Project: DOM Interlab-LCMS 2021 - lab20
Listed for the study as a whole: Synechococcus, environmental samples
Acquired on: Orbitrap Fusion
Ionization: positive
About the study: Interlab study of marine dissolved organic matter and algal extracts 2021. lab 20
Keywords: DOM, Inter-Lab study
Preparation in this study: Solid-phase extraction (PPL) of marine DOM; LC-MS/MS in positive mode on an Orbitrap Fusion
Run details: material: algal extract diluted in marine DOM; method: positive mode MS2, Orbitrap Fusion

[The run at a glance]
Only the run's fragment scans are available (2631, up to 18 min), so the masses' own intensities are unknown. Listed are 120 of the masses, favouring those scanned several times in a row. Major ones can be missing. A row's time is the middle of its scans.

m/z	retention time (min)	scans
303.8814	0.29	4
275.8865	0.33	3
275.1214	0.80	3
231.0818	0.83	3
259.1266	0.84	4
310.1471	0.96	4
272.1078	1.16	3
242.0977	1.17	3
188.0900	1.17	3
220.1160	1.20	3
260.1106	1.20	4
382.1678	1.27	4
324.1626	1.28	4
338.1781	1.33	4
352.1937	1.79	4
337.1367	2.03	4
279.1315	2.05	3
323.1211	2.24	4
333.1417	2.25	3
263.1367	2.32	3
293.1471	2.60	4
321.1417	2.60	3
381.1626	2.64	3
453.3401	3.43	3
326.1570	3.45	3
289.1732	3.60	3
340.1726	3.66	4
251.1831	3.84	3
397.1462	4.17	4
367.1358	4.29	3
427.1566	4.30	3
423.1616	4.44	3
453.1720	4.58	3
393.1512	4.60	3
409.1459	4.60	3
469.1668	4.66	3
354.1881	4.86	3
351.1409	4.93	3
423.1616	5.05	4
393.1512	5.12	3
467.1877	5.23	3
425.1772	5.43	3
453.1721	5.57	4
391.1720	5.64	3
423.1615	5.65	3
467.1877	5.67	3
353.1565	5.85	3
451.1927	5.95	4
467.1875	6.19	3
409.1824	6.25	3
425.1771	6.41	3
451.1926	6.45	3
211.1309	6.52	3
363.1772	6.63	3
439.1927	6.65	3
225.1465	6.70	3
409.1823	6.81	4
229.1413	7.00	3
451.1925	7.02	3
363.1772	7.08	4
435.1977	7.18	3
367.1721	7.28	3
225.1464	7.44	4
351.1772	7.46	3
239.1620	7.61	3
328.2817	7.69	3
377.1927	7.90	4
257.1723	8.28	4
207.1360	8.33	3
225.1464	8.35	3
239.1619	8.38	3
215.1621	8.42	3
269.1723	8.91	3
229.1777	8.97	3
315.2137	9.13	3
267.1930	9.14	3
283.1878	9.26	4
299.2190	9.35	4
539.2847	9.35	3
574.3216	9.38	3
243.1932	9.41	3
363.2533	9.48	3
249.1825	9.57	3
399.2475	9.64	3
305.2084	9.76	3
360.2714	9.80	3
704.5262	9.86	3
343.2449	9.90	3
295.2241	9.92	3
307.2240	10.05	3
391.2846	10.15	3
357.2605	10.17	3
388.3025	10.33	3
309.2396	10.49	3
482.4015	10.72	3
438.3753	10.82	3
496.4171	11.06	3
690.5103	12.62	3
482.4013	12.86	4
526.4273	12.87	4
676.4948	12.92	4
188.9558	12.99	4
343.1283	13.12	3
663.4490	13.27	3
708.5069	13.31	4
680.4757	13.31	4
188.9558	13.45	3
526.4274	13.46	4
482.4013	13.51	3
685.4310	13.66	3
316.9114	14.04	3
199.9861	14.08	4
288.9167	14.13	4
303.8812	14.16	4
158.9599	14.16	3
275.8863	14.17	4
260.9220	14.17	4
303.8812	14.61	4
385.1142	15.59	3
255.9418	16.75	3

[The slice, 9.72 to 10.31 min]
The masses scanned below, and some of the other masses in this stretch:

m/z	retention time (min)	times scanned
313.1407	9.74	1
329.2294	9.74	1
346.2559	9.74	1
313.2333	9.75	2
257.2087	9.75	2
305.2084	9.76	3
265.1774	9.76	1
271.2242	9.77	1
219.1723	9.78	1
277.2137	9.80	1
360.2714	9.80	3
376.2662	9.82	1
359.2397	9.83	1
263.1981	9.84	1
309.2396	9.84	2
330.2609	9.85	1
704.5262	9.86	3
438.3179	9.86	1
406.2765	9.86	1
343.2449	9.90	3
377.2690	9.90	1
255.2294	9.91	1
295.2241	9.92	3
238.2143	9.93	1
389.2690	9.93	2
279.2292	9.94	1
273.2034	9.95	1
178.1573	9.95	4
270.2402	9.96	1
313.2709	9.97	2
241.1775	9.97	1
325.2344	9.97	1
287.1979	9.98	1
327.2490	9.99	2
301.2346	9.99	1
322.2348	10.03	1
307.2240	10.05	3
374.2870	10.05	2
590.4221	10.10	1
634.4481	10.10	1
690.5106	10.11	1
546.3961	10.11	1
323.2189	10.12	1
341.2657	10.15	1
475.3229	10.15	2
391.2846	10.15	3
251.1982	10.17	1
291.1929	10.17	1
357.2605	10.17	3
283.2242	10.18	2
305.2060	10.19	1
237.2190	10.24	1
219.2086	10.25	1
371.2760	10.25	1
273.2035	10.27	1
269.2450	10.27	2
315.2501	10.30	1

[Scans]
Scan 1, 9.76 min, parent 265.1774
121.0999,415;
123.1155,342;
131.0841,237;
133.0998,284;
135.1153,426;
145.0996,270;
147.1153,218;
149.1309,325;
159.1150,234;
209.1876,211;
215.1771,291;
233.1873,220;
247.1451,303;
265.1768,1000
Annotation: The ion is C16H25O3+.
Fragment ions:
- 265.1768 C16H25O3+ precursor
- 209.1876 C14H25O+ (loss of C2O2)
- 159.1150 C12H15+
- 149.1309 C11H17+
- 147.1153 C11H15+
- 145.0996 C11H13+
- 135.1153 C10H15+
- 133.0998 C10H13+
- 131.0841 C10H11+
- 123.1155 C9H15+
- 121.0999 C9H13+

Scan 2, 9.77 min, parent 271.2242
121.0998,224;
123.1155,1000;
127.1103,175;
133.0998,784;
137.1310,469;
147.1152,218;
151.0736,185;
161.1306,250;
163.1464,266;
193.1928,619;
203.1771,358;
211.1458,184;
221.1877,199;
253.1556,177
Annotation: Likely formula C16H30O3 ([M+H]+, ion C16H31O3+).
Fragment ions:
- 221.1877 C15H25O+
- 203.1771 C15H23+
- 193.1928 C14H25+ (loss of C2H6O3)
- 147.1152 C11H15+
- 137.1310 C10H17+
- 133.0998 C10H13+
- 127.1103 C8H15O+
- 123.1155 C9H15+
- 121.0998 C9H13+

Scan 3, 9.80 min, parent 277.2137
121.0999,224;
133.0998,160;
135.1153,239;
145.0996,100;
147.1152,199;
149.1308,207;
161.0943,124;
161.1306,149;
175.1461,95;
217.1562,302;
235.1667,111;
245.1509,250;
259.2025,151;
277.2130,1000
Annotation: The ion is C18H29O2+.
Fragment ions:
- 277.2130 C18H29O2+ precursor
- 259.2025 C18H27O+ (loss of H2O)
- 235.1667 C15H23O2+ (loss of C3H6)
- 217.1562 C15H21O+ (loss of C3H8O)
- 175.1461 C13H19+
- 161.1306 C12H17+
- 161.0943 C11H13O+
- 149.1308 C11H17+
- 147.1152 C11H15+
- 145.0996 C11H13+
- 135.1153 C10H15+
- 133.0998 C10H13+
- 121.0999 C9H13+

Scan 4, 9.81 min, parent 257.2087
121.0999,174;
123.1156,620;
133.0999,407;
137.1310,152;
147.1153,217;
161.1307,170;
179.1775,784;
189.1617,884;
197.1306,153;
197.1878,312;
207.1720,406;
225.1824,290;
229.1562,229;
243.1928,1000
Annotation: Likely formula C15H28O3 ([M+H]+, ion C15H29O3+).
Fragment ions:
- 243.1928 C14H27O3+ (loss of CH2)
- 225.1824 C14H25O2+ (loss of CH4O)
- 207.1720 C14H23O+
- 197.1878 C13H25O+ (loss of C2H4O2)
- 189.1617 C14H21+
- 179.1775 C13H23+ (loss of C2H6O3)
- 161.1307 C12H17+
- 137.1310 C10H17+
- 133.0999 C10H13+
- 123.1156 C9H15+
- 121.0999 C9H13+

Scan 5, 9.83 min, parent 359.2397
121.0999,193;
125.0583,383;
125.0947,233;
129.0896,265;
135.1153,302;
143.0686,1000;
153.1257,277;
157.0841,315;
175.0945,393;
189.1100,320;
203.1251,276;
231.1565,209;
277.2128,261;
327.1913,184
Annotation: Best ion formula, uncertain: C19H35O6+. This ion alone may not settle the call.
Fragment ions:
- 277.2128 C18H29O2+
- 231.1565 C12H23O4+
- 203.1251 C10H19O4+
- 189.1100 C9H17O4+
- 175.0945 C8H15O4+
- 157.0841 C8H13O3+
- 153.1257 C10H17O+
- 143.0686 C7H11O3+
- 135.1153 C10H15+
- 129.0896 C7H13O2+
- 125.0947 C8H13O+
- 125.0583 C7H9O2+
- 121.0999 C9H13+

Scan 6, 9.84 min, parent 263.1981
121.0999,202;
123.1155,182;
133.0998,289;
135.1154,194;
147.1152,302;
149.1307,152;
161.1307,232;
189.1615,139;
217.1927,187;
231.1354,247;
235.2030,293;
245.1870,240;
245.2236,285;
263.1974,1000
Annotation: The ion is C17H27O2+.
Fragment ions:
- 263.1974 C17H27O2+ precursor
- 245.1870 C17H25O+ (loss of H2O)
- 235.2030 C16H27O+ (loss of CO)
- 217.1927 C16H25+ (loss of CH2O2)
- 189.1615 C14H21+ (loss of C3H6O2)
- 161.1307 C12H17+
- 149.1307 C11H17+
- 147.1152 C11H15+
- 135.1154 C10H15+
- 133.0998 C10H13+
- 123.1155 C9H15+
- 121.0999 C9H13+

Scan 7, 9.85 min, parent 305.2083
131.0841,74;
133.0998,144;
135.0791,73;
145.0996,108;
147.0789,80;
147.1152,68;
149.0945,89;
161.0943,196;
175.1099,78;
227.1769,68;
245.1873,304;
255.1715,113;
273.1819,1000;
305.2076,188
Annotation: The ion is C19H29O3+.
Fragment ions:
- 305.2076 C19H29O3+ precursor
- 273.1819 C18H25O2+ (loss of CH4O)
- 255.1715 C18H23O+
- 245.1873 C17H25O+ (loss of C2H4O2)
- 227.1769 C17H23+ (loss of C2H6O3)
- 175.1099 C12H15O+
- 161.0943 C11H13O+
- 149.0945 C10H13O+
- 147.1152 C11H15+
- 147.0789 C10H11O+
- 145.0996 C11H13+
- 135.0791 C9H11O+
- 133.0998 C10H13+
- 131.0841 C10H11+

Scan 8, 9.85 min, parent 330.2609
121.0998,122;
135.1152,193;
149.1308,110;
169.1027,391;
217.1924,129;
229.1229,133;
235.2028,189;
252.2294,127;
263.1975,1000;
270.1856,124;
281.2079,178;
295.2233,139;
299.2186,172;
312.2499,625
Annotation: The ion is C18H36NO4+.
Fragment ions:
- 312.2499 C18H34NO3+ (loss of H2O)
- 299.2186 C17H31O4+ (loss of CH5N)
- 295.2233 C18H31O3+ (loss of H2O + NH3)
- 281.2079 C17H29O3+
- 263.1975 C17H27O2+
- 252.2294 C16H30NO+ (loss of C2H6O3)
- 235.2028 C16H27O+
- 217.1924 C16H25+
- 149.1308 C11H17+
- 135.1152 C10H15+
- 121.0998 C9H13+

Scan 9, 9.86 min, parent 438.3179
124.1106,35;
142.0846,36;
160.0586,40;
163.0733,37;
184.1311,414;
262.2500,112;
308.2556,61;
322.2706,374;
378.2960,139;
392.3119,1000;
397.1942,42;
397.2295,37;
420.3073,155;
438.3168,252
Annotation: Likely formula C25H43NO5 ([M+H]+, ion C25H44NO5+).
Fragment ions:
- 438.3168 C25H44NO5+ precursor
- 420.3073 C25H42NO4+ (loss of H2O)
- 392.3119 C24H42NO3+ (loss of CH2O2)
- 378.2960 C23H40NO3+ (loss of C2H4O2)
- 322.2706 C20H36NO2+
- 308.2556 C19H34NO2+
- 262.2500 C18H32N+
- 184.1311 C10H18NO2+

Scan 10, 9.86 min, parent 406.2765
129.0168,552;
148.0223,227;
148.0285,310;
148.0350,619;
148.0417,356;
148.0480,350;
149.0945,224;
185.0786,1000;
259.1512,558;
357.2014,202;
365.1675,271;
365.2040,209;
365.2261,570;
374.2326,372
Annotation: The ion is C20H40NO7+. Likely class: Carboxylic acids and derivatives. This scan alone may not settle the call.
Fragment ions:
- 259.1512 C13H23O5+
- 185.0786 C9H13O4+
- 149.0945 C10H13O+
- 129.0168 C5H5O4+

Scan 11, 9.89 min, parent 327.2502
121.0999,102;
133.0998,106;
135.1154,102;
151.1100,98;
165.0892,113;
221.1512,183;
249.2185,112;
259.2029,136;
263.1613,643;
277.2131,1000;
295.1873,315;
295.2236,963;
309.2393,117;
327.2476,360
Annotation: Likely formula C19H34O4 ([M+H]+, ion C19H35O4+).
Fragment ions:
- 327.2476 C19H35O4+ precursor
- 309.2393 C19H33O3+ (loss of H2O)
- 295.2236 C18H31O3+ (loss of CH4O)
- 277.2131 C18H29O2+
- 259.2029 C18H27O+
- 249.2185 C17H29O+ (loss of C2H6O3)
- 165.0892 C10H13O2+
- 151.1100 C10H15O+
- 135.1154 C10H15+
- 133.0998 C10H13+
- 121.0999 C9H13+

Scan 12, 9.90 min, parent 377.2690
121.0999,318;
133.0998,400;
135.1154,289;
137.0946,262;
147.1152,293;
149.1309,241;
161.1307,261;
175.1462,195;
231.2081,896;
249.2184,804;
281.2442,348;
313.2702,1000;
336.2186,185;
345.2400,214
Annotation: Tentative formulas, best first: C20H41O4S+, score 0.79. If right, neutral C20H40O4S, [M+H]+. Assuming C20H41O4S+: peaks explained: 313.2702 C19H37O3+, 281.2442 C18H33O2+, 249.2184 C17H29O+, 231.2081 C17H27+, 175.1462 C13H19+, 161.1307 C12H17+, 149.1309 C11H17+, 147.1152 C11H15+, 137.0946 C9H13O+, 135.1154 C10H15+, 133.0998 C10H13+, 121.0999 C9H13+. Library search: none.

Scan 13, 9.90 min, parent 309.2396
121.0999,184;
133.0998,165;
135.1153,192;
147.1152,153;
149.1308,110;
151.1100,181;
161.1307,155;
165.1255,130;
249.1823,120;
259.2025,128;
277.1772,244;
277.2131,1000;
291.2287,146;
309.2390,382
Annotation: The ion is C19H33O3+.
Fragment ions:
- 309.2390 C19H33O3+ precursor
- 291.2287 C19H31O2+ (loss of H2O)
- 277.2131 C18H29O2+ (loss of CH4O)
- 259.2025 C18H27O+
- 249.1823 C16H25O2+ (loss of C3H8O)
- 165.1255 C11H17O+
- 161.1307 C12H17+
- 151.1100 C10H15O+
- 149.1308 C11H17+
- 147.1152 C11H15+
- 135.1153 C10H15+
- 133.0998 C10H13+
- 121.0999 C9H13+

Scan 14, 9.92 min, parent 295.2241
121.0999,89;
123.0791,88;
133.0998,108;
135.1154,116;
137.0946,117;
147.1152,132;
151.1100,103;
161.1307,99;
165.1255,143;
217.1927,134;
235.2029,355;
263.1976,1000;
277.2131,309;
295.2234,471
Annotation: The ion is C18H31O3+.
Fragment ions:
- 295.2234 C18H31O3+ precursor
- 277.2131 C18H29O2+ (loss of H2O)
- 263.1976 C17H27O2+ (loss of CH4O)
- 235.2029 C16H27O+ (loss of C2H4O2)
- 217.1927 C16H25+ (loss of C2H6O3)
- 165.1255 C11H17O+
- 161.1307 C12H17+
- 151.1100 C10H15O+
- 147.1152 C11H15+
- 137.0946 C9H13O+
- 135.1154 C10H15+
- 133.0998 C10H13+
- 123.0791 C8H11O+
- 121.0999 C9H13+

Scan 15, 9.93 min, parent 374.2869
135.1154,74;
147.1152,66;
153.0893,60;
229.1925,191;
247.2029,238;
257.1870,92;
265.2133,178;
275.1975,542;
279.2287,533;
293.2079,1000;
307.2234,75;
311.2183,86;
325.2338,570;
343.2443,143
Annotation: Likely formula C20H36O5 ([M+NH4]+, ion C20H40NO5+).
Fragment ions:
- 343.2443 C19H35O5+ (loss of CH5N)
- 325.2338 C19H33O4+
- 311.2183 C18H31O4+
- 307.2234 C19H31O3+
- 293.2079 C18H29O3+
- 279.2287 C18H31O2+
- 275.1975 C18H27O2+
- 265.2133 C17H29O2+
- 257.1870 C18H25O+
- 247.2029 C17H27O+
- 229.1925 C17H25+
- 153.0893 C9H13O2+
- 147.1152 C11H15+
- 135.1154 C10H15+

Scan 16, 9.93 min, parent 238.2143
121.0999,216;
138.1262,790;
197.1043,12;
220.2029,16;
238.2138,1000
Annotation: The ion is C15H28NO+.
Fragment ions:
- 238.2138 C15H28NO+ precursor
- 138.1262 C9H16N+
- 121.0999 C9H13+

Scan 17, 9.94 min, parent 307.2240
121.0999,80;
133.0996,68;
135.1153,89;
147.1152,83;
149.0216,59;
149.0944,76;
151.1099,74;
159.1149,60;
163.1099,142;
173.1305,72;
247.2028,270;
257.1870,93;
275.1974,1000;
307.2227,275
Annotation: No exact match. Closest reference: 8-[3-oxo-2-[(E)-pent-2-enyl]cyclopenten-1-yl]octanoic acid, CCC=CCC1=C(CCCCCCCC(=O)O)CCC1=O ([M+H]+ 293.2111), shifted by +14.0157 (+CH2). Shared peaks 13, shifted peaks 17. Formula C19H30O3, [M+H]+. The formula is firmer than the structure.
Fragment ions:
- 307.2227 C19H31O3+ precursor
- 275.1974 C18H27O2+ (loss of CH4O)
- 257.1870 C18H25O+
- 247.2028 C17H27O+ (loss of C2H4O2)
- 173.1305 C13H17+
- 163.1099 C11H15O+
- 159.1149 C12H15+
- 151.1099 C10H15O+
- 149.0944 C10H13O+
- 147.1152 C11H15+
- 135.1153 C10H15+
- 133.0996 C10H13+
- 121.0999 C9H13+

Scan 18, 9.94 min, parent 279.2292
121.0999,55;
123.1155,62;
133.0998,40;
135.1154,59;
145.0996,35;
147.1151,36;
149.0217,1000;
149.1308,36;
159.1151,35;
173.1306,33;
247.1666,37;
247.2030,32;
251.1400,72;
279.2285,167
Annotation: Best ion formula, uncertain: C18H31O2+. Much of the strong signal is not assigned to this ion.

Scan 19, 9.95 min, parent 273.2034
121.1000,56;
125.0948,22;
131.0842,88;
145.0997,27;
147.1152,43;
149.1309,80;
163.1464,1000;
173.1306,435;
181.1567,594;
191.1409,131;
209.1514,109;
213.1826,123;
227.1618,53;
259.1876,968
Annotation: Likely formula C15H28O4 ([M+H]+, ion C15H29O4+). Likely class: Fatty Acyls.
Fragment ions:
- 259.1876 C14H27O4+ (loss of CH2)
- 227.1618 C13H23O3+ (loss of C2H6O)
- 213.1826 C13H25O2+ (loss of C2H4O2)
- 209.1514 C13H21O2+
- 191.1409 C13H19O+
- 181.1567 C12H21O+ (loss of C3H8O3)
- 173.1306 C13H17+
- 163.1464 C12H19+
- 149.1309 C11H17+
- 147.1152 C11H15+
- 131.0842 C10H11+
- 121.1000 C9H13+
Candidates for C15H28O4 [M+H]+, with the chance of each:
- Dimethyl brassylate, COC(=O)CCCCCCCCCCCC(=O)OC (15%)
- something else (85%)

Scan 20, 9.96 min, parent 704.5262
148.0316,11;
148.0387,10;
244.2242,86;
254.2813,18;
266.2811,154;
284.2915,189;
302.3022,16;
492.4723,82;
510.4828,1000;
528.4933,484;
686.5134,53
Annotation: [M+H]+ of C38H73NO10; a weak lead is Alpha-Galactouronosylceramide II, CCCCCCCCCCCCCCCC(O)C(COC1OC(C(=O)O)C(O)C(O)C1O)NC(=O)C(O)CCCCCCCCCCCC or something close to it.
Fragment ions:
- 686.5134 C38H72NO9+ (loss of H2O)
- 528.4933 C32H66NO4+
- 510.4828 C32H64NO3+
- 492.4723 C32H62NO2+
- 284.2915 C18H38NO+
- 266.2811 C18H36N+
- 244.2242 C14H30NO2+

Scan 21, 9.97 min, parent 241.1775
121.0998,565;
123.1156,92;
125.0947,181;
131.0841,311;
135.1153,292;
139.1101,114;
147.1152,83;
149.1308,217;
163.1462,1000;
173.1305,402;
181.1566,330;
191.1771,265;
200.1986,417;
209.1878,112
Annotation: The ion is C14H25O3+.
Fragment ions:
- 181.1566 C12H21O+ (loss of C2H4O2)
- 173.1305 C13H17+
- 163.1462 C12H19+ (loss of C2H6O3)
- 149.1308 C11H17+ (loss of C3H8O3)
- 147.1152 C11H15+
- 139.1101 C9H15O+
- 135.1153 C10H15+
- 131.0841 C10H11+
- 125.0947 C8H13O+
- 123.1156 C9H15+
- 121.0998 C9H13+

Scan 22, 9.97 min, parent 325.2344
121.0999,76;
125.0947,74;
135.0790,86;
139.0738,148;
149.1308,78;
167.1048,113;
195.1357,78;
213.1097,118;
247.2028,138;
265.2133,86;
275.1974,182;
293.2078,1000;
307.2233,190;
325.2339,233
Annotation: The ion is C19H33O4+.
Fragment ions:
- 325.2339 C19H33O4+ precursor
- 307.2233 C19H31O3+ (loss of H2O)
- 293.2078 C18H29O3+ (loss of CH4O)
- 275.1974 C18H27O2+
- 265.2133 C17H29O2+ (loss of C2H4O2)
- 247.2028 C17H27O+ (loss of C2H6O3)
- 213.1097 C11H17O4+
- 195.1357 C12H19O2+
- 167.1048 C10H15O2+
- 149.1308 C11H17+
- 139.0738 C8H11O2+
- 135.0790 C9H11O+
- 125.0947 C8H13O+
- 121.0999 C9H13+

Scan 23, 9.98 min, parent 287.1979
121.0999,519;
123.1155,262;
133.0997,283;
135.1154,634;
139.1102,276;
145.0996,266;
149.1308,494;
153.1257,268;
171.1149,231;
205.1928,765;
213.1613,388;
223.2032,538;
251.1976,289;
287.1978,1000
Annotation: The ion is C19H27O2+.
Fragment ions:
- 287.1978 C19H27O2+ precursor
- 213.1613 C16H21+ (loss of C3H6O2)
- 205.1928 C15H25+ (loss of C4H2O2)
- 171.1149 C13H15+
- 153.1257 C10H17O+
- 149.1308 C11H17+
- 145.0996 C11H13+
- 139.1102 C9H15O+
- 135.1154 C10H15+
- 133.0997 C10H13+
- 123.1155 C9H15+
- 121.0999 C9H13+

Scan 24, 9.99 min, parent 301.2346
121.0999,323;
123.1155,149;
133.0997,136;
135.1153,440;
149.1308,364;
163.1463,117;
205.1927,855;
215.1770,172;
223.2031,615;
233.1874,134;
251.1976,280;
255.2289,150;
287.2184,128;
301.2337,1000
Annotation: Likely formula C17H32O4 ([M+H]+, ion C17H33O4+). Likely class: Fatty Acyls.
Fragment ions:
- 301.2337 C17H33O4+ precursor
- 287.2184 C16H31O4+ (loss of CH2)
- 255.2289 C16H31O2+ (loss of CH2O2)
- 251.1976 C16H27O2+
- 233.1874 C16H25O+
- 223.2031 C15H27O+ (loss of C2H6O3)
- 215.1770 C16H23+
- 205.1927 C15H25+
- 163.1463 C12H19+
- 149.1308 C11H17+
- 135.1153 C10H15+
- 133.0997 C10H13+
- 123.1155 C9H15+
- 121.0999 C9H13+
Candidates for C17H32O4 [M+H]+, with the chance of each:
- 16-methoxy-16-oxohexadecanoic acid, COC(=O)CCCCCCCCCCCCCCC(=O)O (9%)
- Heptadecanedioic acid, O=C(O)CCCCCCCCCCCCCCCC(=O)O (5%)
- something else (86%)

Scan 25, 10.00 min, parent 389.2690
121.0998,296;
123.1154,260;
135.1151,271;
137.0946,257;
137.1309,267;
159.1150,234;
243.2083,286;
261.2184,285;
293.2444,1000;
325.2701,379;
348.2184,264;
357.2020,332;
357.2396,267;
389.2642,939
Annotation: Low-mass fragments fit 159.1150 C12H15+, 137.1309 C10H17+, 137.0946 C9H13O+, 135.1151 C10H15+, 123.1154 C9H15+, 121.0998 C9H13+. Formula: undetermined. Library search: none.

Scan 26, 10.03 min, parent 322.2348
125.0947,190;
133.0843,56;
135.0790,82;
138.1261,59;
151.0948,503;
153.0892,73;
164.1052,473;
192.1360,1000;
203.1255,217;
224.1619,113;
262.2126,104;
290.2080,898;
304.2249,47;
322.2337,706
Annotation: Likely formula C19H31NO3 ([M+H]+, ion C19H32NO3+). Likely class: Organooxygen compounds.
Fragment ions:
- 322.2337 C19H32NO3+ precursor
- 290.2080 C18H28NO2+ (loss of CH4O)
- 224.1619 C13H22NO2+ (loss of C6H10O)
- 192.1360 C12H18NO+
- 164.1052 C10H14NO+
- 153.0892 C9H13O2+
- 138.1261 C9H16N+
- 135.0790 C9H11O+
- 125.0947 C8H13O+

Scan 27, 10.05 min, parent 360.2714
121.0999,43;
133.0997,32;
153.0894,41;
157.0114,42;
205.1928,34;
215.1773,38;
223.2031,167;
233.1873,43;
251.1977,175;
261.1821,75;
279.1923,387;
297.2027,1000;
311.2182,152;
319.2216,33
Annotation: Likely formula C19H34O5 ([M+NH4]+, ion C19H38NO5+).
Fragment ions:
- 311.2182 C18H31O4+
- 297.2027 C17H29O4+
- 279.1923 C17H27O3+
- 261.1821 C17H25O2+
- 251.1977 C16H27O2+
- 233.1873 C16H25O+
- 223.2031 C15H27O+
- 153.0894 C9H13O2+
- 121.0999 C9H13+

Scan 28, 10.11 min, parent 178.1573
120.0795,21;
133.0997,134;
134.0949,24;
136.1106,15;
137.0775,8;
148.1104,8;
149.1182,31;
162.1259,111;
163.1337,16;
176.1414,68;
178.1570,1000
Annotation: Likely formula C12H19N ([M+H]+, ion C12H20N+). Likely class: Benzene and substituted derivatives.
Fragment ions:
- 178.1570 C12H20N+ precursor
- 163.1337 C11H17N+•
- 162.1259 C11H16N+ (loss of CH4)
- 149.1182 C10H15N+•
- 148.1104 C10H14N+ (loss of C2H6)
- 136.1106 C9H14N+ (loss of C3H6)
- 134.0949 C9H12N+ (loss of C3H8)
- 133.0997 C10H13+ (loss of C2H7N)
- 120.0795 C8H10N+ (loss of C4H10)
Candidates for C12H19N [M+H]+, with the chance of each:
- 2,6-Diisopropylaniline, CC(C)c1cccc(C(C)C)c1N (31%)
- something else (69%)

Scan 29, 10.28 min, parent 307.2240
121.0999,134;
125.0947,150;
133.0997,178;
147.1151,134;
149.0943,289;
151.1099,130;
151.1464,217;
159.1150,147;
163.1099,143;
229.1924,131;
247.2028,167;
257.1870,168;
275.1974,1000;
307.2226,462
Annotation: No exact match. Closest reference: 8-[3-oxo-2-[(E)-pent-2-enyl]cyclopenten-1-yl]octanoic acid, CCC=CCC1=C(CCCCCCCC(=O)O)CCC1=O ([M+H]+ 293.2111), shifted by +14.0157 (+CH2). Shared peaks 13, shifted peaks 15. Likely C19H30O3, observed as [M+H]+. The scaffold is a hypothesis.
Fragment ions:
- 307.2226 C19H31O3+ precursor
- 275.1974 C18H27O2+ (loss of CH4O)
- 257.1870 C18H25O+
- 247.2028 C17H27O+ (loss of C2H4O2)
- 163.1099 C11H15O+
- 159.1150 C12H15+
- 151.1099 C10H15O+
- 149.0943 C10H13O+
- 147.1151 C11H15+
- 133.0997 C10H13+
- 121.0999 C9H13+

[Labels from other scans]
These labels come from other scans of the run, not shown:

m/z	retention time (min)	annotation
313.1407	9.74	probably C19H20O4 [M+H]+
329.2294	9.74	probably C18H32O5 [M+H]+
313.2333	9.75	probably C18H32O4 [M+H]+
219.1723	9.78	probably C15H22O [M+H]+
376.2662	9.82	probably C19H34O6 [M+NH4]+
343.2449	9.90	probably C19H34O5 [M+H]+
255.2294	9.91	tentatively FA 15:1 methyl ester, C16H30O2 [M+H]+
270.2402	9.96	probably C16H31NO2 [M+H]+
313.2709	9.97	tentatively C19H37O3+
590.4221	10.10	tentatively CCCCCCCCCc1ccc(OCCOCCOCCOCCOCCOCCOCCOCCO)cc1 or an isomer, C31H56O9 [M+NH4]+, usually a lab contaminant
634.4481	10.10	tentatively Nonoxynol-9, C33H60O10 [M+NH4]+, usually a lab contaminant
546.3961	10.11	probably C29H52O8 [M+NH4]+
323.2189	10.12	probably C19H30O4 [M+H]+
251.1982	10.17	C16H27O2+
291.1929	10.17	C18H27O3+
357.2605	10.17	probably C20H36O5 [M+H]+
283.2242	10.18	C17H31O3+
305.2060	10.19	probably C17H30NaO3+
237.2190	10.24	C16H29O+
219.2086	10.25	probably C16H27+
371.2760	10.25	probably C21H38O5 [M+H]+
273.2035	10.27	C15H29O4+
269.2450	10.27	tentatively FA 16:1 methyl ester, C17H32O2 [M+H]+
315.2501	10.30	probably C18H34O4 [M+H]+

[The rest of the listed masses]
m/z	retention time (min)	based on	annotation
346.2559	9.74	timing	probably [M+NH4]+ of the molecule that gives 329.2294 (C18H32O5)
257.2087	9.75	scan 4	probably C15H28O3 [M+H]+
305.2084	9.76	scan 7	C19H29O3+
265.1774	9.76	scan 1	C16H25O3+
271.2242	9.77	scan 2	probably C16H30O3 [M+H]+
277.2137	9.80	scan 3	C18H29O2+
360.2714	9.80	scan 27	probably C19H34O5 [M+NH4]+
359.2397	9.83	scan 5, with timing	probably [M+H]+ of the molecule that gives 376.2662 (C19H34O6)
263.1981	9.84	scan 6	C17H27O2+
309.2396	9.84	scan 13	C19H33O3+
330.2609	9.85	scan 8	C18H36NO4+
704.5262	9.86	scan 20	tentatively Alpha-Galactouronosylceramide II or an isomer, C38H73NO10 [M+H]+
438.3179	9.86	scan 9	probably C25H43NO5 [M+H]+
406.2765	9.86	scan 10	probably C20H40NO7+
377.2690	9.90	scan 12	not assigned
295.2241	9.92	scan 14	C18H31O3+
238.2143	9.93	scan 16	C15H28NO+
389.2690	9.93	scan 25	not assigned
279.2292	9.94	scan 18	tentatively C18H31O2+ (the spectrum may be mixed)
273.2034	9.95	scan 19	probably C15H28O4 [M+H]+
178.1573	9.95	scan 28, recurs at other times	probably C12H19N [M+H]+ (perhaps background, or a peak's tail)
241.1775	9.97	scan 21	C14H25O3+
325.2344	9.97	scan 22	C19H33O4+
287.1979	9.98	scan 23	C19H27O2+
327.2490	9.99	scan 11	probably C19H34O4 [M+H]+
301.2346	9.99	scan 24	probably C17H32O4 [M+H]+
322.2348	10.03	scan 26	probably C19H31NO3 [M+H]+
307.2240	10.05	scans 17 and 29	probably C19H30O3 [M+H]+
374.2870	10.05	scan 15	probably C20H36O5 [M+NH4]+
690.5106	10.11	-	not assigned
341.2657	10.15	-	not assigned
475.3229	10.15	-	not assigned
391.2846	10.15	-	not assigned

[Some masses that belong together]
- At 9.74 min, 2 masses probably come from one molecule, C18H32O5: 329.2294 [M+H]+ and 346.2559 [M+NH4]+.
- At 9.82 min, 2 masses probably come from one molecule, C19H34O6: 376.2662 [M+NH4]+ and 359.2397 [M+H]+.